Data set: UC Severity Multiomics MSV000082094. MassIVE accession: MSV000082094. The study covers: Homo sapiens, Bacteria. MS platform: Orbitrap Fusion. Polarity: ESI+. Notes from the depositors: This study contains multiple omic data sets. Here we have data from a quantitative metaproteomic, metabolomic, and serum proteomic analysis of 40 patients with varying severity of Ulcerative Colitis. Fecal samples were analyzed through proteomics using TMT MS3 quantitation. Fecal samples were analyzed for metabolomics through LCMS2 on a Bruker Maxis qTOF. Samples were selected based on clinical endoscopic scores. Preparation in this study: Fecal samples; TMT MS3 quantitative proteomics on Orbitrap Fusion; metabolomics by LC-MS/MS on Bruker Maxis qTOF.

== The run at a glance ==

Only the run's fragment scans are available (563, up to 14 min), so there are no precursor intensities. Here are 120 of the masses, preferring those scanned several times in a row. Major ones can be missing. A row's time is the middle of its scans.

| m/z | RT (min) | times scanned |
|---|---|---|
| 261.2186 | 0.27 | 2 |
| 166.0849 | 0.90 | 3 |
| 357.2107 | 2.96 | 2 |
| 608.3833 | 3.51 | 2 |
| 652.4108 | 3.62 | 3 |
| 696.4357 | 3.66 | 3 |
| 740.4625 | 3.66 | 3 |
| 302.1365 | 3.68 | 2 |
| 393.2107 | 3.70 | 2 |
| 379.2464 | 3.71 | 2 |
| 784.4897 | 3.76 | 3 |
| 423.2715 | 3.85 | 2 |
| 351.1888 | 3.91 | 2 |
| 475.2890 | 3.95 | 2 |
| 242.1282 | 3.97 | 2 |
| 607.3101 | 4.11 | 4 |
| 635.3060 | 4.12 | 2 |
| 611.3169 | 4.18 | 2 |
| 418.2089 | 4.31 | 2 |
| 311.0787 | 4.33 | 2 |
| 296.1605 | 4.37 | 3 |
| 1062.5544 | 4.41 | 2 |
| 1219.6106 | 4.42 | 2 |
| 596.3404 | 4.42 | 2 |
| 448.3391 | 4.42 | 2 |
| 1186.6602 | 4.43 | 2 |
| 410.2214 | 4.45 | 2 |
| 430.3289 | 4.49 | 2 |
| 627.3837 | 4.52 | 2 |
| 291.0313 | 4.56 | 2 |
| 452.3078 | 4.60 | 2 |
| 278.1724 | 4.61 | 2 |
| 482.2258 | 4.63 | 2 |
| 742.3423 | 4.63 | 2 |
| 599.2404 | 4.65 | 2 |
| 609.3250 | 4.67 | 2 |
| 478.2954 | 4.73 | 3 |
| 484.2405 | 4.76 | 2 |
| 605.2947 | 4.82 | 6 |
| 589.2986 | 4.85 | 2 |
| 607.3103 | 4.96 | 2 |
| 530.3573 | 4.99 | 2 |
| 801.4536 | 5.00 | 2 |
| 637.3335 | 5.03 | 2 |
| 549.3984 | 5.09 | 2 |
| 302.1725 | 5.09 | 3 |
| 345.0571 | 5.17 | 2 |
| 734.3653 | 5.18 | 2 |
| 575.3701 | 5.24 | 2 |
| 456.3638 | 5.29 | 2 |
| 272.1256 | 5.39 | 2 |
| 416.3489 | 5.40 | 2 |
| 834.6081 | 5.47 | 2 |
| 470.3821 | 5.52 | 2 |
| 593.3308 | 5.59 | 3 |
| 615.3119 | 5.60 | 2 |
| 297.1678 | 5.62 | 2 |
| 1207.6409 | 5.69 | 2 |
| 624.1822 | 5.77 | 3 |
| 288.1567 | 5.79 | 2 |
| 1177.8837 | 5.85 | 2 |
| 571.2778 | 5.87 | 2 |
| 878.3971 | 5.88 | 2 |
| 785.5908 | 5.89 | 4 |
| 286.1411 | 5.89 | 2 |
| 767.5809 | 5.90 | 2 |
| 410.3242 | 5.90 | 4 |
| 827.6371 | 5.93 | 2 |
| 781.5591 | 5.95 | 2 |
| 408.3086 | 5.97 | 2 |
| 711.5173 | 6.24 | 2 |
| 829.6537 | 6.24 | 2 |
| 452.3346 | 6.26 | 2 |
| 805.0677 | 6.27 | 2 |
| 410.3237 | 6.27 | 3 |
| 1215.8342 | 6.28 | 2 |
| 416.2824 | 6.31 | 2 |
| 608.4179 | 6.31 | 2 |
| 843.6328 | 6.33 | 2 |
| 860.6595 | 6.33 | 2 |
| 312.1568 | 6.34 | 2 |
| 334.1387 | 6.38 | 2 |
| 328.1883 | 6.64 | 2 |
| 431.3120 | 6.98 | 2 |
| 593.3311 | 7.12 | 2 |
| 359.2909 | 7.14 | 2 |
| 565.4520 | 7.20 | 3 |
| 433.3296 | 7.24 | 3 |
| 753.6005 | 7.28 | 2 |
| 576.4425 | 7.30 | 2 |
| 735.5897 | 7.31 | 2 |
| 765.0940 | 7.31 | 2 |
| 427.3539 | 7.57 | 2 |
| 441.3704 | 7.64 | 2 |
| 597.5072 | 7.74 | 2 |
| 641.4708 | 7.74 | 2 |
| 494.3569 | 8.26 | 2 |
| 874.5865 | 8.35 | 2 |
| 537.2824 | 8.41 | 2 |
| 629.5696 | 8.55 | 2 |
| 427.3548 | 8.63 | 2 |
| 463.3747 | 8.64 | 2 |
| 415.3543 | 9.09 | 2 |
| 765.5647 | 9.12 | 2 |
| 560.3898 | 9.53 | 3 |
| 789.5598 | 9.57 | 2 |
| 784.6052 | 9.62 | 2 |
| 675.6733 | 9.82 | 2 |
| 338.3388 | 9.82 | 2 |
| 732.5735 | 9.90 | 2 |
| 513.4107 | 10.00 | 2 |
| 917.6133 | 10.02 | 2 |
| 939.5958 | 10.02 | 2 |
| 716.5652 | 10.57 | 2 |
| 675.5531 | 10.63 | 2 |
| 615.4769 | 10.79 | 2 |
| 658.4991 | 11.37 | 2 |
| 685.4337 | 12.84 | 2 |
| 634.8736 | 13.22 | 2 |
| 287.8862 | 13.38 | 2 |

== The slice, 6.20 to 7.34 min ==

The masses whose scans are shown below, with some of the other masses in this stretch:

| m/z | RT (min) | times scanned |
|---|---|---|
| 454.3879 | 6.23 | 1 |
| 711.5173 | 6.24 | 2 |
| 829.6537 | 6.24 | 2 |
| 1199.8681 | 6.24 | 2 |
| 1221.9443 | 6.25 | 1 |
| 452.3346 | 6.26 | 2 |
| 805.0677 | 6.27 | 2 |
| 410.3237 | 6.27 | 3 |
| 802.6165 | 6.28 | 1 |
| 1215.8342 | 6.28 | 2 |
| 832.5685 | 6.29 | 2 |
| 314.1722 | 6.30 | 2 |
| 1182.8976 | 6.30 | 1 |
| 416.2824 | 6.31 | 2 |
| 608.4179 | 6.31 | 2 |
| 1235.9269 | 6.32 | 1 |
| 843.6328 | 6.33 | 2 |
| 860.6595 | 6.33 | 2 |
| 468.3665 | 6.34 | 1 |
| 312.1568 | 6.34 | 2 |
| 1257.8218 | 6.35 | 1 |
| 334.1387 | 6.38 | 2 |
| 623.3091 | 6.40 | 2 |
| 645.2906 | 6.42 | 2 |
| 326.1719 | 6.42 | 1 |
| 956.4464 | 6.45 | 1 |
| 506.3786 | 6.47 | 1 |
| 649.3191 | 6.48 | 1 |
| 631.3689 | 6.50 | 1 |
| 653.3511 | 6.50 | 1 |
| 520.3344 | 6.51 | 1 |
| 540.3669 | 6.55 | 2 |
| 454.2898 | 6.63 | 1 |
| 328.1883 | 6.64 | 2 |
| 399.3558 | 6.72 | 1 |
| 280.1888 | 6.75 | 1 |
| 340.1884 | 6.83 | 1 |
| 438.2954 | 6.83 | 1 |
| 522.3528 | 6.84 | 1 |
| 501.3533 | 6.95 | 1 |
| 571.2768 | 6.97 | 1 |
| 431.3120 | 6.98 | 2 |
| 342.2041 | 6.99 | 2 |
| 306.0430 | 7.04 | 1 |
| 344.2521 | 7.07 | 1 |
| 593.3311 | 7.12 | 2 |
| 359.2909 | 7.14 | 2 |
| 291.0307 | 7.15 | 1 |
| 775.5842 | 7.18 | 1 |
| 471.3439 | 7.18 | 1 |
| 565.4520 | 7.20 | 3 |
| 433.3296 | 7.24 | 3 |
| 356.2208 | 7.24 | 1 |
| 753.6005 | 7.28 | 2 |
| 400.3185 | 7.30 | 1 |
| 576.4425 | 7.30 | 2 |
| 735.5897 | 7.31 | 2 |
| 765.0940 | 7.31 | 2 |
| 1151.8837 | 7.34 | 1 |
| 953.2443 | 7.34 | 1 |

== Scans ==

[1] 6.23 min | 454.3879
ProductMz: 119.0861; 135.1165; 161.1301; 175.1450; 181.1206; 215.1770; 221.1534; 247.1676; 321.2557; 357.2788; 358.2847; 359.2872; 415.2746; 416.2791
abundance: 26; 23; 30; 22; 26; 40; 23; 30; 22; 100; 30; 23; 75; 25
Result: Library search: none. Formula: undetermined. Small ions: 135.1165 C10H15+.

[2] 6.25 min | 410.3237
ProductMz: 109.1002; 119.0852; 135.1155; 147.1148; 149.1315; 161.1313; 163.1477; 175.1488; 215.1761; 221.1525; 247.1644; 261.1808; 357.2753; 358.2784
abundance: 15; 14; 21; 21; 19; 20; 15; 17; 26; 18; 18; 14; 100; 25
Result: Ion formula C24H44NO4+; adduct and structure open. Class: Steroids and steroid derivatives.
Fragment ions:
  357.2753 = C24H37O2+
  221.1525 = C14H21O2+
  215.1761 = C16H23+
  175.1488 = C13H19+
  163.1477 = C12H19+
  161.1313 = C12H17+
  149.1315 = C11H17+
  147.1148 = C11H15+
  135.1155 = C10H15+
  119.0852 = C9H11+
  109.1002 = C8H13+

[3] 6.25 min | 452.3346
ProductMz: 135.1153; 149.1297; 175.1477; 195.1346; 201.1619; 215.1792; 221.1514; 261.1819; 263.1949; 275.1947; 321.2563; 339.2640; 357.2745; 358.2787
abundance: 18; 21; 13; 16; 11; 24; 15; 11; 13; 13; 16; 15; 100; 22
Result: [M+NH4]+ of C26H42O5; a weak lead is CC(=O)OC1CCC2(C)C(CCC3C2CC(O)C2(C)C(C(C)CCC(=O)O)CCC32)C1 or something close to it. Class: Steroids and steroid derivatives.
Fragment ions:
  357.2745 = C24H37O2+
  339.2640 = C24H35O+
  321.2563 = C24H33+
  261.1819 = C17H25O2+
  221.1514 = C14H21O2+
  215.1792 = C16H23+
  201.1619 = C15H21+
  195.1346 = C12H19O2+
  175.1477 = C13H19+
  149.1297 = C11H17+
  135.1153 = C10H15+
Chance of each structure for C26H42O5 [M+NH4]+:
  CC(=O)OC1CCC2(C)C(CCC3C2CC(O)C2(C)C(C(C)CCC(=O)O)CCC32)C1: 0.30
  CC(=O)OC1CC2C(CCC3CC(O)CCC32C)C2CCC(C(C)CCC(=O)O)C12C: 0.13
  CC(=O)OC1CCC2(C)C(C1)CC(O)C1C2CCC2(C)C(C(C)CCC(=O)O)CCC12: 0.10
  CC(=O)OC1CC2CC(O)CCC2(C)C2CCC3(C)C(C(C)CCC(=O)O)CCC3C12: 0.05
  CC(=O)OC1CCC2(C)C3CCC4(C)C(C(C)CCC(=O)O)CCC4C3CCC2(O)C1: 0.05
  not listed: 0.37

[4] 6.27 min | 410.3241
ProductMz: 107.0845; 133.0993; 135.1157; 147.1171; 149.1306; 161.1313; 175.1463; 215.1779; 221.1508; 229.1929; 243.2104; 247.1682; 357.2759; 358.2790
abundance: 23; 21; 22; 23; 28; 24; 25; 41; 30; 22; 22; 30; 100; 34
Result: Likely Deoxycholic acid, CC(CCC(=O)O)C1CCC2C3CCC4CC(O)CCC4(C)C3CC(O)C12C or a close isomer (C24H40O4, [M+NH4]+). Class: Steroids and steroid derivatives.
Fragment ions:
  357.2759 = C24H37O2+
  221.1508 = C14H21O2+
  215.1779 = C16H23+
  175.1463 = C13H19+
  161.1313 = C12H17+
  149.1306 = C11H17+
  147.1171 = C11H15+
  135.1157 = C10H15+
  133.0993 = C10H13+
  107.0845 = C8H11+
Chance of each structure for C24H40O4 [M+NH4]+:
  Deoxycholic acid, CC(CCC(=O)O)C1CCC2C3CCC4CC(O)CCC4(C)C3CC(O)C12C: 0.19
  Isodeoxycholic acid, CC(CCC(=O)O)C1CCC2C3C(O)CC4CCCCC4(C)C3CC(O)C12C: 0.11
  CC(CCC(=O)O)C1CCC2C3CCC4CCC(O)C(O)C4(C)C3CCC12C: 0.09
  Avideoxycholic acid, CC(CCC(=O)O)C1C(O)CC2C3CCC4CC(O)CCC4(C)C3CCC21C: 0.07
  Hyodeoxycholic acid, CC(CCC(=O)O)C1CCC2C3CC(O)C4CC(O)CCC4(C)C3CCC12C: 0.06
  not listed: 0.48

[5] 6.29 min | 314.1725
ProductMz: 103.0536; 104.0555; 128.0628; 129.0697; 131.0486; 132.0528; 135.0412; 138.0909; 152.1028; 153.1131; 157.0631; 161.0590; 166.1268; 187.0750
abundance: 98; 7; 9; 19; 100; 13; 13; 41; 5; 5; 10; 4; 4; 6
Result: Ion formula C19H24NO3+; adduct and structure open. Class: Benzodioxoles.
Fragment ions:
  187.0750 = C12H11O2+
  161.0590 = C10H9O2+
  157.0631 = C11H9O+
  138.0909 = C8H12NO+
  135.0412 = C8H7O2+
  131.0486 = C9H7O+
  129.0697 = C10H9+
  103.0536 = C8H7+

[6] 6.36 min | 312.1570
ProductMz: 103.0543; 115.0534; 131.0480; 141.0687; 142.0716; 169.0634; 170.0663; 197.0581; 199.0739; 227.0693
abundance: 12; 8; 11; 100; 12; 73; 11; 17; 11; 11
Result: Ion formula C19H22NO3+; adduct and structure open. Class: Benzodioxoles.
Fragment ions:
  227.0693 = C14H11O3+
  199.0739 = C13H11O2+
  197.0581 = C13H9O2+
  169.0634 = C12H9O+
  141.0687 = C11H9+
  131.0480 = C9H7O+
  115.0534 = C9H7+
  103.0543 = C8H7+

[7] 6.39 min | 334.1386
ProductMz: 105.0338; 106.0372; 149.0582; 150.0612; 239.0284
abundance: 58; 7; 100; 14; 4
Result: Tentatively Piperettine, O=C(C=CC=CC=Cc1ccc2c(c1)OCO2)N1CCCCC1 (C19H21NO3, [M+Na]+). Class: Benzodioxoles. Another ion of the same compound would help confirm this.
Fragment ions:
  149.0582 = C9H9O2+
  105.0338 = C7H5O+

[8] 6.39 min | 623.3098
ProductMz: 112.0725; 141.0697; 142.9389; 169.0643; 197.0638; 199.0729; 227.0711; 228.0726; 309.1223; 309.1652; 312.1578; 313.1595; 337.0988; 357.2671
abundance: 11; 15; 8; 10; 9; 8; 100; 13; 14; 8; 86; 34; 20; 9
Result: Comes out with scan 7, and together they fit one molecule, C19H21NO3, as [M+Na]+ there and [2M+H]+ here. So this ion is probably C38H43N2O6+.
Fragment ions:
  312.1578 = C19H22NO3+
  199.0729 = C13H11O2+
  169.0643 = C12H9O+
  141.0697 = C11H9+

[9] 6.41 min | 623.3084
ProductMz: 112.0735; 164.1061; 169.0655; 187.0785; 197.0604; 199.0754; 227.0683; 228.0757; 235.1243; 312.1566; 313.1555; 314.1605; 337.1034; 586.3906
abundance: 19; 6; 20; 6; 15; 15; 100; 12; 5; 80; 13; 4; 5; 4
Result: Comes out with scan 7, and the two masses fit one molecule, C19H21NO3, as [M+Na]+ there and [2M+H]+ here. So this ion is probably C38H43N2O6+.
Fragment ions:
  337.1034 = C20H17O5+
  312.1566 = C19H22NO3+
  235.1243 = C9H19N2O5+
  227.0683 = C14H11O3+
  199.0754 = C13H11O2+
  197.0604 = C13H9O2+
  169.0655 = C12H9O+
  164.1061 = C10H14NO+
  112.0735 = C6H10NO+

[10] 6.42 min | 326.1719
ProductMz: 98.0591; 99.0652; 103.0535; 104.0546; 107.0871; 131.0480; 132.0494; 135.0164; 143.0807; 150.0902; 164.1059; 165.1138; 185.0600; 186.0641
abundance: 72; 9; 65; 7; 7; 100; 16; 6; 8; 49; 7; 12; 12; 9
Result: Tentatively O=C(C=CC=CCCC=Cc1ccc2c(c1)OCO2)N1CCCC1 (C20H23NO3, [M+H]+). Class: Benzodioxoles.
Fragment ions:
  185.0600 = C12H9O2+
  164.1059 = C10H14NO+
  150.0902 = C9H12NO+
  131.0480 = C9H7O+
  103.0535 = C8H7+
  98.0591 = C5H8NO+
Chance of each structure for C20H23NO3 [M+H]+:
  O=C(C=CC=CCCC=Cc1ccc2c(c1)OCO2)N1CCCC1: 0.59
  not listed: 0.41

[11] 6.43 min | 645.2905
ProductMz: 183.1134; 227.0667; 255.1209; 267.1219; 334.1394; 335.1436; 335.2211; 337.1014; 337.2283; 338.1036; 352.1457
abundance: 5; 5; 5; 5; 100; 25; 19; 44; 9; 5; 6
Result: Comes out with scan 7, and the two masses fit one molecule, C19H21NO3, as [M+Na]+ there and [2M+Na]+ here. So this ion is probably C38H42N2NaO6+.
Fragment ions:
  352.1457 = C19H23NNaO4+
  335.2211 = C20H31O4+
  267.1219 = C14H19O5+

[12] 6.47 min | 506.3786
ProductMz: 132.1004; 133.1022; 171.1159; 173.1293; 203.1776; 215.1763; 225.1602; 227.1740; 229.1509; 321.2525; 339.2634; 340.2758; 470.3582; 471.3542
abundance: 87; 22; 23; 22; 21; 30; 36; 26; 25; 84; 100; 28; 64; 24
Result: Ion formula C30H52NO5+; adduct and structure open. Class: Steroids and steroid derivatives.
Fragment ions:
  470.3582 = C30H48NO3+
  225.1602 = C17H21+
  215.1763 = C16H23+
  203.1776 = C15H23+
  173.1293 = C13H17+
  171.1159 = C13H15+
  132.1004 = C6H14NO2+

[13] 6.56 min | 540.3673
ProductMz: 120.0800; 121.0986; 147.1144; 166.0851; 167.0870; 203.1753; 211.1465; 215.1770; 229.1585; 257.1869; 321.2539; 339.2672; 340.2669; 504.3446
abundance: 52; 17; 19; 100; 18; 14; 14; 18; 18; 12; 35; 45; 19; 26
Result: Tentative: Phe-DCA (C33H49NO5, [M+H]+), CC(CCC(=O)NC(Cc1ccccc1)C(=O)O)C1CCC2C3CCC4CC(O)CCC4(C)C3CC(O)C12C, or a close isomer. Alternative with the same formula: Phenylalanine conjugated chenodeoxycholic acid (CC(CCC(=O)NC(Cc1ccccc1)C(=O)O)C1CCC2C3C(O)CC4CC(O)CCC4(C)C3CCC12C).
Fragment ions:
  504.3446 = C33H46NO3+
  339.2672 = C24H35O+
  257.1869 = C18H25O+
  229.1585 = C16H21O+
  215.1770 = C16H23+
  211.1465 = C16H19+
  166.0851 = C9H12NO2+
  147.1144 = C11H15+
  121.0986 = C9H13+
  120.0800 = C8H10N+

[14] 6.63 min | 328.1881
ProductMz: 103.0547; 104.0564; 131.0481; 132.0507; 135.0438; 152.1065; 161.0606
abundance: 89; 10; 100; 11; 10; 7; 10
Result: Ion formula C20H26NO3+; adduct and structure open. Class: Benzodioxoles.
Fragment ions:
  152.1065 = C9H14NO+
  135.0438 = C8H7O2+
  131.0481 = C9H7O+
  103.0547 = C8H7+

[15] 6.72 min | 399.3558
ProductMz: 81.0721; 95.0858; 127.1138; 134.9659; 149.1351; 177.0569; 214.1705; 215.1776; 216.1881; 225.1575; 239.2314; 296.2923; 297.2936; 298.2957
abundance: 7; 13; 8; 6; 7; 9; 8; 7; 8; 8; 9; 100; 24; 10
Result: Likely formula C23H46N2O3 ([M+H]+, ion C23H47N2O3+). Class: Carboxylic acids and derivatives.
Fragment ions:
  296.2923 = C19H38NO+
  215.1776 = C16H23+
  95.0858 = C7H11+
Chance of each structure for C23H46N2O3 [M+H]+:
  pendecamaine, CCCCCCCCCCCCCCCC(=O)NCCC[N+](C)(C)CC(=O)[O-]: 0.47
  not listed: 0.53

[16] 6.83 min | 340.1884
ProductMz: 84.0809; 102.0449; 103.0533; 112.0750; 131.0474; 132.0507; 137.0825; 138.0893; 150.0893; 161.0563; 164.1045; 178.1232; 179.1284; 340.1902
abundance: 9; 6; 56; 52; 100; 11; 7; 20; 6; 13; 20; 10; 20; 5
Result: Ion formula C21H26NO3+; adduct and structure open. Class: Benzodioxoles.
Fragment ions:
  340.1902 = precursor
  178.1232 = C11H16NO+
  164.1045 = C10H14NO+
  150.0893 = C9H12NO+
  138.0893 = C8H12NO+
  131.0474 = C9H7O+
  112.0750 = C6H10NO+
  103.0533 = C8H7+
  84.0809 = C5H10N+

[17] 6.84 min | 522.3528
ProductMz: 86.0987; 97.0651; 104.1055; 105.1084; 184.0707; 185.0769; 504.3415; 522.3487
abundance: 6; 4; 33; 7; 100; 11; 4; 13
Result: [M+H]+ of LPC 18:1, C26H52NO7P (rule-based lipid annotation).
Fragment ions:
  522.3487 = precursor
  504.3415 = C26H51NO6P+
  184.0707 = C5H15NO4P+
  104.1055 = C5H14NO+
  97.0651 = C6H9O+

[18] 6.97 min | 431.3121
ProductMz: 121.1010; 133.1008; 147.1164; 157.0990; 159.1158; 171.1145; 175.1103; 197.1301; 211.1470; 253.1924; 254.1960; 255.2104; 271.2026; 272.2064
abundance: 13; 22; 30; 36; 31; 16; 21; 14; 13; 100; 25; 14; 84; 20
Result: Likely formula C27H42O4 ([M+H]+, ion C27H43O4+). Class: Steroids and steroid derivatives. A better scan would help confirm this.
Fragment ions:
  271.2026 = C19H27O+
  255.2104 = C19H27+
  253.1924 = C19H25+
  211.1470 = C16H19+
  197.1301 = C15H17+
  175.1103 = C12H15O+
  171.1145 = C13H15+
  159.1158 = C12H15+
  157.0990 = C12H13+
  147.1164 = C11H15+
  133.1008 = C10H13+
  121.1010 = C9H13+
Chance of each structure for C27H42O4 [M+H]+:
  Isonarthogenin, CC1C2C(CC3C4CC=C5CC(O)CCC5(C)C4CCC32C)OC12CCC(CO)CO2: 0.05
  CC1C2C(CC3C4CCC5CC(O)CCC5(C)C4C=CC32C)OC12CCC(C)(O)CO2: 0.05
  CC(C=O)CCC1(O)OC2CC3C4CC=C5CC(O)CCC5(C)C4CCC3(C)C2C1C: 0.03
  Nuatigenin, CC1C2C(CC3C4CC=C5CC(O)CCC5(C)C4CCC32C)OC12CCC(C)(CO)O2: 0.03
  CC(CCC1OC2CC3C4CC=C5CC(O)CCC5(C)C4CCC3(C)C2C1C)C(=O)O: 0.03
  not listed: 0.81

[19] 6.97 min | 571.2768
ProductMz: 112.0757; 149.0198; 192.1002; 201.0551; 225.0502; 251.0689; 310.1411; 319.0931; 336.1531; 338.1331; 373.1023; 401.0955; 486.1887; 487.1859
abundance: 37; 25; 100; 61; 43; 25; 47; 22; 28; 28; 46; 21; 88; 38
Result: Likely formula C34H38N2O6 ([M+H]+, ion C34H39N2O6+). Class: Benzodioxoles.
Fragment ions:
  487.1859 = C28H27N2O6+
  486.1887 = C29H28NO6+
  401.0955 = C24H17O6+
  373.1023 = C23H17O5+
  338.1331 = C20H20NO4+
  310.1411 = C19H20NO3+
  251.0689 = C16H11O3+
  225.0502 = C9H9N2O5+
  192.1002 = C11H14NO2+
  149.0198 = C3H5N2O5+
  112.0757 = C6H10NO+
Chance of each structure for C34H38N2O6 [M+H]+:
  O=C(C1C=CC(c2ccc3c(c2)OCO3)C(C=Cc2ccc3c(c2)OCO3)C1C(=O)N1CCCCC1)N1CCCCC1: 0.14
  O=C(C1C=CC(c2ccc3c(c2)OCO3)C(C(=O)N2CCCCC2)C1C=Cc1ccc2c(c1)OCO2)N1CCCCC1: 0.05
  O=C(C=CC1C(C(=O)N2CCCCC2)C(C=Cc2ccc3c(c2)OCO3)C1c1ccc2c(c1)OCO2)N1CCCCC1: 0.03
  O=C(C=CC1C(C(=O)N2CCCCC2)C=CC(c2ccc3c(c2)OCO3)C1c1ccc2c(c1)OCO2)N1CCCCC1: 0.03
  not listed: 0.75

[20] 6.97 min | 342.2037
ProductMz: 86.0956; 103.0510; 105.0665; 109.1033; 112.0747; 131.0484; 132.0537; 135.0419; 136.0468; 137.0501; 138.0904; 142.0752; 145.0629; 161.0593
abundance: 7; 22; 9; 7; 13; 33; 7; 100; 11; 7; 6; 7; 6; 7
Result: Ion formula C21H28NO3+; adduct and structure open. Class: Benzodioxoles.
Fragment ions:
  161.0593 = C10H9O2+
  145.0629 = C10H9O+
  138.0904 = C8H12NO+
  135.0419 = C8H7O2+
  131.0484 = C9H7O+
  112.0747 = C6H10NO+
  86.0956 = C5H12N+

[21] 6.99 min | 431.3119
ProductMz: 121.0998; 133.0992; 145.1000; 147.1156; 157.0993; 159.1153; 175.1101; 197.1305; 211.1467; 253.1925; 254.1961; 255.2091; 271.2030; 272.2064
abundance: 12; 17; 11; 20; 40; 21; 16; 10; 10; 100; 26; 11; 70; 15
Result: Likely formula C27H42O4 ([M+H]+, ion C27H43O4+). Class: Steroids and steroid derivatives.
Fragment ions:
  271.2030 = C19H27O+
  255.2091 = C19H27+
  253.1925 = C19H25+
  211.1467 = C16H19+
  197.1305 = C15H17+
  175.1101 = C12H15O+
  159.1153 = C12H15+
  157.0993 = C12H13+
  147.1156 = C11H15+
  145.1000 = C11H13+
  133.0992 = C10H13+
  121.0998 = C9H13+

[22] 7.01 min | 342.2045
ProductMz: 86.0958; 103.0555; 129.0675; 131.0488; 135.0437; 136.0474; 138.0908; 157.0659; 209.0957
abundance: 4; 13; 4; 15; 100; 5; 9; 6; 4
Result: C21H27NO3, [M+H]+: Pipernonaline or an isomer (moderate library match). O=C(C=CCCCCC=Cc1ccc2c(c1)OCO2)N1CCCCC1. Compound class: Benzodioxoles.
Fragment ions:
  138.0908 = C8H12NO+
  135.0437 = C8H7O2+
  131.0488 = C9H7O+
  129.0675 = C10H9+
  86.0958 = C5H12N+

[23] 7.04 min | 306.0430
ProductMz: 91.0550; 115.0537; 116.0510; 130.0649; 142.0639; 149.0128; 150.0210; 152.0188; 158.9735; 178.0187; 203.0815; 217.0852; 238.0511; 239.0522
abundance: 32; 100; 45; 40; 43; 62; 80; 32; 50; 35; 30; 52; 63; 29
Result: Likely formula C16H13Cl2NO ([M+H]+, ion C16H14Cl2NO+).
Fragment ions:
  158.9735 = C7H5Cl2+
  149.0128 = C9H6Cl+
  142.0639 = C10H8N+
  130.0649 = C9H8N+
  115.0537 = C9H7+
  91.0550 = C7H7+
Chance of each structure for C16H13Cl2NO [M+H]+:
  ON=C1CCC(c2ccc(Cl)c(Cl)c2)c2ccccc21: 0.30
  O=C1CCC(c2ccc(Cl)c(Cl)c2)c2ccccc2N1: 0.04
  not listed: 0.66

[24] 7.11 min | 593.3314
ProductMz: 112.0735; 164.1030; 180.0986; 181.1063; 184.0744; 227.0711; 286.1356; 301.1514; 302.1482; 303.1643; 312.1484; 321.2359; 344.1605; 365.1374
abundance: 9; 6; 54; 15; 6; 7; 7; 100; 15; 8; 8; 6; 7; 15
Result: Ion formula probably C33H45N4O6+. Class: Tetrapyrroles and derivatives.
Fragment ions:
  365.1374 = C22H21O5+
  321.2359 = C15H33N2O5+
  312.1484 = C21H18N3+
  303.1643 = C12H23N4O5+
  286.1356 = C12H20N3O5+
Chance of each structure for C33H44N4O6 [M+H]+:
  Urobilinogen, CCC1=C(C)C(Cc2[nH]c(Cc3[nH]c(CC4NC(=O)C(C)=C4CC)c(C)c3CCC(=O)O)c(CCC(=O)O)c2C)NC1=O: 0.47
  not listed: 0.53

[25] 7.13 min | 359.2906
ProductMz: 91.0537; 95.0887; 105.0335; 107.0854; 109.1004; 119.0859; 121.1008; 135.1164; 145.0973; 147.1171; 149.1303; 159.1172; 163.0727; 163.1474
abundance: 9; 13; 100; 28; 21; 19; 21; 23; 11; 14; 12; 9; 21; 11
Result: Ion formula C24H39O2+; adduct and structure open. A better scan would help confirm this.
Fragment ions:
  163.1474 = C12H19+
  163.0727 = C10H11O2+
  159.1172 = C12H15+
  149.1303 = C11H17+
  147.1171 = C11H15+
  135.1164 = C10H15+
  121.1008 = C9H13+
  119.0859 = C9H11+
  109.1004 = C8H13+
  107.0854 = C8H11+
  105.0335 = C7H5O+
  91.0537 = C7H7+

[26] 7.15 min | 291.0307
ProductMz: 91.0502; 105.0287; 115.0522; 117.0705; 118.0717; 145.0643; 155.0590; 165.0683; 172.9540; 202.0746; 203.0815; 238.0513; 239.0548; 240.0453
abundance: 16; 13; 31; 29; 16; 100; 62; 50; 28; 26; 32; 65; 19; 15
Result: Likely formula C16H12Cl2O ([M+H]+, ion C16H13Cl2O+).
Fragment ions:
  172.9540 = C7H3Cl2O+
  165.0683 = C13H9+
  145.0643 = C10H9O+
  117.0705 = C9H9+
  115.0522 = C9H7+
Chance of each structure for C16H12Cl2O [M+H]+:
  4-(3,4-dichlorophenyl)-3,4-dihydro-2H-naphthalen-1-one, O=C1CCC(c2ccc(Cl)c(Cl)c2)c2ccccc21: 0.49
  4-(2,4-dichlorophenyl)-3,4-dihydro-2H-naphthalen-1-one, O=C1CCC(c2ccc(Cl)cc2Cl)c2ccccc21: 0.08
  4-(2,3-dichlorophenyl)-3,4-dihydro-2H-naphthalen-1-one, O=C1CCC(c2cccc(Cl)c2Cl)c2ccccc21: 0.03
  not listed: 0.40

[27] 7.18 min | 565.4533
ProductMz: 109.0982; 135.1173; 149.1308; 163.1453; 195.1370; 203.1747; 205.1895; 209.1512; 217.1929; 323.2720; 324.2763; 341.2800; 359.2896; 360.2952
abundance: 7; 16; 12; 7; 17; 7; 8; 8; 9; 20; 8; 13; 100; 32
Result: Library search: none. Formula: undetermined. Small ions: 135.1173 C10H15+.

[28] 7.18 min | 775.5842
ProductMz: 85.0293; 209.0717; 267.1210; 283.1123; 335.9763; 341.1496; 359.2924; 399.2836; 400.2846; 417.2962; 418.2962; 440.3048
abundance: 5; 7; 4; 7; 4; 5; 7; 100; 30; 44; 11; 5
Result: Ion formula probably C48H80NaO6+.
Fragment ions:
  85.0293 = C4H5O2+

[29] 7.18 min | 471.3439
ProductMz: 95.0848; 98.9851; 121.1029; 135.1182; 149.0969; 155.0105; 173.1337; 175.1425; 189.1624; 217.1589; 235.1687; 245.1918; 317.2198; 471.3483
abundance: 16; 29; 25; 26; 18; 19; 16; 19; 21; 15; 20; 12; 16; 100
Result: Ion formula C30H47O4+; adduct and structure open.

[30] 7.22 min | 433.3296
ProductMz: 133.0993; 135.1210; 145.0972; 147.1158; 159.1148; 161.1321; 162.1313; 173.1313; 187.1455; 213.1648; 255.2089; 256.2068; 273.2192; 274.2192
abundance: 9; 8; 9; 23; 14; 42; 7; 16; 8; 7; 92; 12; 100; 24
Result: Likely formula C27H44O4 ([M+H]+, ion C27H45O4+).
Fragment ions:
  273.2192 = C19H29O+
  255.2089 = C19H27+
  187.1455 = C14H19+
  173.1313 = C13H17+
  161.1321 = C12H17+
  159.1148 = C12H15+
  147.1158 = C11H15+
  133.0993 = C10H13+

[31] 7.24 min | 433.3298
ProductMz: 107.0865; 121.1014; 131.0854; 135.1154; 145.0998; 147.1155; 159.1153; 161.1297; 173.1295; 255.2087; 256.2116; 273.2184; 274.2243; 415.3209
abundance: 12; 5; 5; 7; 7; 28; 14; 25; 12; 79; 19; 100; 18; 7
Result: Ion formula C27H45O4+; adduct and structure open.
Fragment ions:
  415.3209 = C27H43O3+
  273.2184 = C19H29O+
  255.2087 = C19H27+
  173.1295 = C13H17+
  161.1297 = C12H17+
  159.1153 = C12H15+
  147.1155 = C11H15+
  145.0998 = C11H13+
  135.1154 = C10H15+
  131.0854 = C10H11+
  121.1014 = C9H13+
  107.0865 = C8H11+

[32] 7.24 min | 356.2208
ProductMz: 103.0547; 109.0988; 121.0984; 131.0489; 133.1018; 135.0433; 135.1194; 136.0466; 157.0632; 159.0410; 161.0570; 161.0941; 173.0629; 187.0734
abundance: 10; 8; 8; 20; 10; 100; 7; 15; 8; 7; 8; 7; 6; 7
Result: Ion formula C22H30NO3+; adduct and structure open. Class: Benzodioxoles.
Fragment ions:
  187.0734 = C12H11O2+
  161.0941 = C11H13O+
  161.0570 = C10H9O2+
  159.0410 = C10H7O2+
  157.0632 = C11H9O+
  135.0433 = C8H7O2+
  133.1018 = C10H13+
  131.0489 = C9H7O+
  121.0984 = C9H13+
  109.0988 = C8H13+
  103.0547 = C8H7+

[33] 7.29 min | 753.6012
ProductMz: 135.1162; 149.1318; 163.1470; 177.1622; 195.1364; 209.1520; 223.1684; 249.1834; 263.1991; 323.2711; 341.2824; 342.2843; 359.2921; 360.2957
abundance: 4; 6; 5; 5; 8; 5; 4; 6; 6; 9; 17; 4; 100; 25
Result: Ion formula C48H81O6+; adduct and structure open. Class: Steroids and steroid derivatives.
Fragment ions:
  359.2921 = C24H39O2+
  341.2824 = C24H37O+
  323.2711 = C24H35+
  263.1991 = C17H27O2+
  249.1834 = C16H25O2+
  223.1684 = C14H23O2+
  209.1520 = C13H21O2+
  195.1364 = C12H19O2+
  177.1622 = C13H21+
  163.1470 = C12H19+
  149.1318 = C11H17+
  135.1162 = C10H15+

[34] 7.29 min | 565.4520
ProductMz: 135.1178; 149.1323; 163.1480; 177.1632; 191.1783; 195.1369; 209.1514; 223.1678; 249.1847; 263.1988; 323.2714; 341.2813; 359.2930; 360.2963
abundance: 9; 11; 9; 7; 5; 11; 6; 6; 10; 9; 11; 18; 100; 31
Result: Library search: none. Formula: undetermined. Small ions: 163.1480 C12H19+, 149.1323 C11H17+.

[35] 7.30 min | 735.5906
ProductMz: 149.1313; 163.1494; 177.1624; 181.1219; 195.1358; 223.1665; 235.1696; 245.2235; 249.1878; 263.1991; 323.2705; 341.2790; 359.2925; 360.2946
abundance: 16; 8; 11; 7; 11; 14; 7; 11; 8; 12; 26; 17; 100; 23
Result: [M+H]+ of C48H78O5; a weak lead is CC(CCC(=O)OC1CCC2(C)C(CCC3C2CCC2(C)C(C(C)CCC(=O)O)CCC32)C1)C1CCC2C3CCC4CC(O)CCC4(C)C3CCC12C or something close to it.
Fragment ions:
  359.2925 = C24H39O2+
  341.2790 = C24H37O+
  323.2705 = C24H35+
  263.1991 = C17H27O2+
  245.2235 = C18H29+
  235.1696 = C15H23O2+
  223.1665 = C14H23O2+
  195.1358 = C12H19O2+
  181.1219 = C11H17O2+
  177.1624 = C13H21+
  149.1313 = C11H17+
Chance of each structure for C48H78O5 [M+H]+:
  CC(CCC(=O)OC1CCC2(C)C(CCC3C2CCC2(C)C(C(C)CCC(=O)O)CCC32)C1)C1CCC2C3CCC4CC(O)CCC4(C)C3CCC12C: 0.25
  CC(CCC(=O)OC(=O)CCC(C)C1CCC2C3CCC4CC(O)CCC4(C)C3CCC12C)C1CCC2C3CCC4CC(O)CCC4(C)C3CCC12C: 0.04
  not listed: 0.71

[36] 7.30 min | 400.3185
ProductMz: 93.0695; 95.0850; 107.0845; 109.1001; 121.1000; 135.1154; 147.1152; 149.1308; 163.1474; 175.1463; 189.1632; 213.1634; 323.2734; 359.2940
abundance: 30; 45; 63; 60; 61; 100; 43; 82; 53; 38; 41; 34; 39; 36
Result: Ion formula probably C26H42NO2+. Another ion of the same compound would help confirm this.
Fragment ions:
  359.2940 = C24H39O2+
  323.2734 = C24H35+
  213.1634 = C16H21+
  189.1632 = C14H21+
  175.1463 = C13H19+
  163.1474 = C12H19+
  149.1308 = C11H17+
  147.1152 = C11H15+
  135.1154 = C10H15+
  121.1000 = C9H13+
  109.1001 = C8H13+
  107.0845 = C8H11+
  95.0850 = C7H11+
  93.0695 = C7H9+

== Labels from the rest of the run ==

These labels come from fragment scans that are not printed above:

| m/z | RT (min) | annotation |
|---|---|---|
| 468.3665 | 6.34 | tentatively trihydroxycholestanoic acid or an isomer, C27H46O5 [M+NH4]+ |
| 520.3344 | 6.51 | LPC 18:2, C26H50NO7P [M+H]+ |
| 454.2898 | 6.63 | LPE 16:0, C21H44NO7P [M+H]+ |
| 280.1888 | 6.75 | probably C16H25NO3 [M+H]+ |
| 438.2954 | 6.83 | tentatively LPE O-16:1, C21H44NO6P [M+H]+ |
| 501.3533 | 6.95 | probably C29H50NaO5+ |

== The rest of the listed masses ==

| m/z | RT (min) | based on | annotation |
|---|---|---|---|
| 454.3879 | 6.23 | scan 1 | not assigned |
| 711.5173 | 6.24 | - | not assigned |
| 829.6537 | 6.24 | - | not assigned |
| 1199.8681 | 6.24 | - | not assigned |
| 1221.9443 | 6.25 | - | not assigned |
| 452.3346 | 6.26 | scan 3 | tentatively CC(=O)OC1CCC2(C)C(CCC3C2CC(O)C2(C)C(C(C)CCC(=O)O)CCC32)C1 or an isomer, C26H42O5 [M+NH4]+ |
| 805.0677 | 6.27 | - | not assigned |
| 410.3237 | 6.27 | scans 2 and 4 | likely Deoxycholic acid or an isomer, C24H40O4 [M+NH4]+ |
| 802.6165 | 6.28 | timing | probably [2M+NH4]+ of the molecule that gives 410.3237 (likely Deoxycholic acid or an isomer) |
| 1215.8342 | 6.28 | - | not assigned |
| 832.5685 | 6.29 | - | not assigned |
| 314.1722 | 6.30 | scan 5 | C19H24NO3+ |
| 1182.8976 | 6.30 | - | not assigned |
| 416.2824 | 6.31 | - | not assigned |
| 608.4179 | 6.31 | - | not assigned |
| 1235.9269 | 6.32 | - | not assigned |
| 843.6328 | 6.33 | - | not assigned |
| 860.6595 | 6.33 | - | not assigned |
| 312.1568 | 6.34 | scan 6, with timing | probably [M+H]+ of the molecule that gives 334.1387 (tentatively Piperettine) |
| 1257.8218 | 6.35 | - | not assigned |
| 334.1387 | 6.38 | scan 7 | tentatively Piperettine, C19H21NO3 [M+Na]+ |
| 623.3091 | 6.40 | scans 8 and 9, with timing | probably [2M+H]+ of the molecule that gives 334.1387 (tentatively Piperettine) |
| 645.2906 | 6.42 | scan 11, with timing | probably [2M+Na]+ of the molecule that gives 334.1387 (tentatively Piperettine) |
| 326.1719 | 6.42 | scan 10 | tentatively O=C(C=CC=CCCC=Cc1ccc2c(c1)OCO2)N1CCCC1, C20H23NO3 [M+H]+ |
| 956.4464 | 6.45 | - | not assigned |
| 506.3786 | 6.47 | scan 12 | C30H52NO5+ |
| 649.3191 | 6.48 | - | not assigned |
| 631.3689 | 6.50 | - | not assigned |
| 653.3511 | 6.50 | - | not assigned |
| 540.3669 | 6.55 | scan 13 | tentatively Phe-DCA or an isomer, C33H49NO5 [M+H]+ |
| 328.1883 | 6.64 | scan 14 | C20H26NO3+ |
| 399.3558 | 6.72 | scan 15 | probably C23H46N2O3 [M+H]+ |
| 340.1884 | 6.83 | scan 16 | C21H26NO3+ |
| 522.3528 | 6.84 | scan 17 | LPC 18:1, C26H52NO7P [M+H]+ |
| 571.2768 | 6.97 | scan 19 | probably C34H38N2O6 [M+H]+ |
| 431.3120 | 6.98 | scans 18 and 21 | probably C27H42O4 [M+H]+ |
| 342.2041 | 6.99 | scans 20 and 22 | tentatively Pipernonaline or an isomer, C21H27NO3 [M+H]+ |
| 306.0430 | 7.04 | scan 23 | probably C16H13Cl2NO [M+H]+ |
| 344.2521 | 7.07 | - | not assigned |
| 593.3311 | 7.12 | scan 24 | tentatively C33H45N4O6+ |
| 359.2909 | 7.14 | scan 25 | probably C24H39O2+ |
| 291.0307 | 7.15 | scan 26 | probably C16H12Cl2O [M+H]+ |
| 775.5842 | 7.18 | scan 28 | tentatively C48H80NaO6+ |
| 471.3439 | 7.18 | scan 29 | probably C30H47O4+ |
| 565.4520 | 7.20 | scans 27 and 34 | not assigned |
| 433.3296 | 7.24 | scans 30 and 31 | probably C27H44O4 [M+H]+ |
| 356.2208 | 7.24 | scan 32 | C22H30NO3+ |
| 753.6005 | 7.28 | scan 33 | C48H81O6+ |
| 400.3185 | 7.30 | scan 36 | tentatively C26H42NO2+ |
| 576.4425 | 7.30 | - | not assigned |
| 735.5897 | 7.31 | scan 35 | tentatively CC(CCC(=O)OC1CCC2(C)C(CCC3C2CCC2(C)C(C(C)CCC(=O)O)CCC32)C1)C1CCC2C3CCC4CC(O)CCC4(C)C3CCC12C or an isomer, C48H78O5 [M+H]+ |
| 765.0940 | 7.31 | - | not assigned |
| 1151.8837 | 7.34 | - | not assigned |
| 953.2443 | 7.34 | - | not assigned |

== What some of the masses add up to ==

- At 6.27 min, 2 masses probably come from one molecule, likely Deoxycholic acid or an isomer (C24H40O4): 410.3237 [M+NH4]+ and 802.6165 [2M+NH4]+.
- At 6.38 min, 4 masses probably come from one molecule, tentatively Piperettine (C19H21NO3): 334.1387 [M+Na]+, 312.1568 [M+H]+, 623.3091 [2M+H]+ and 645.2906 [2M+Na]+.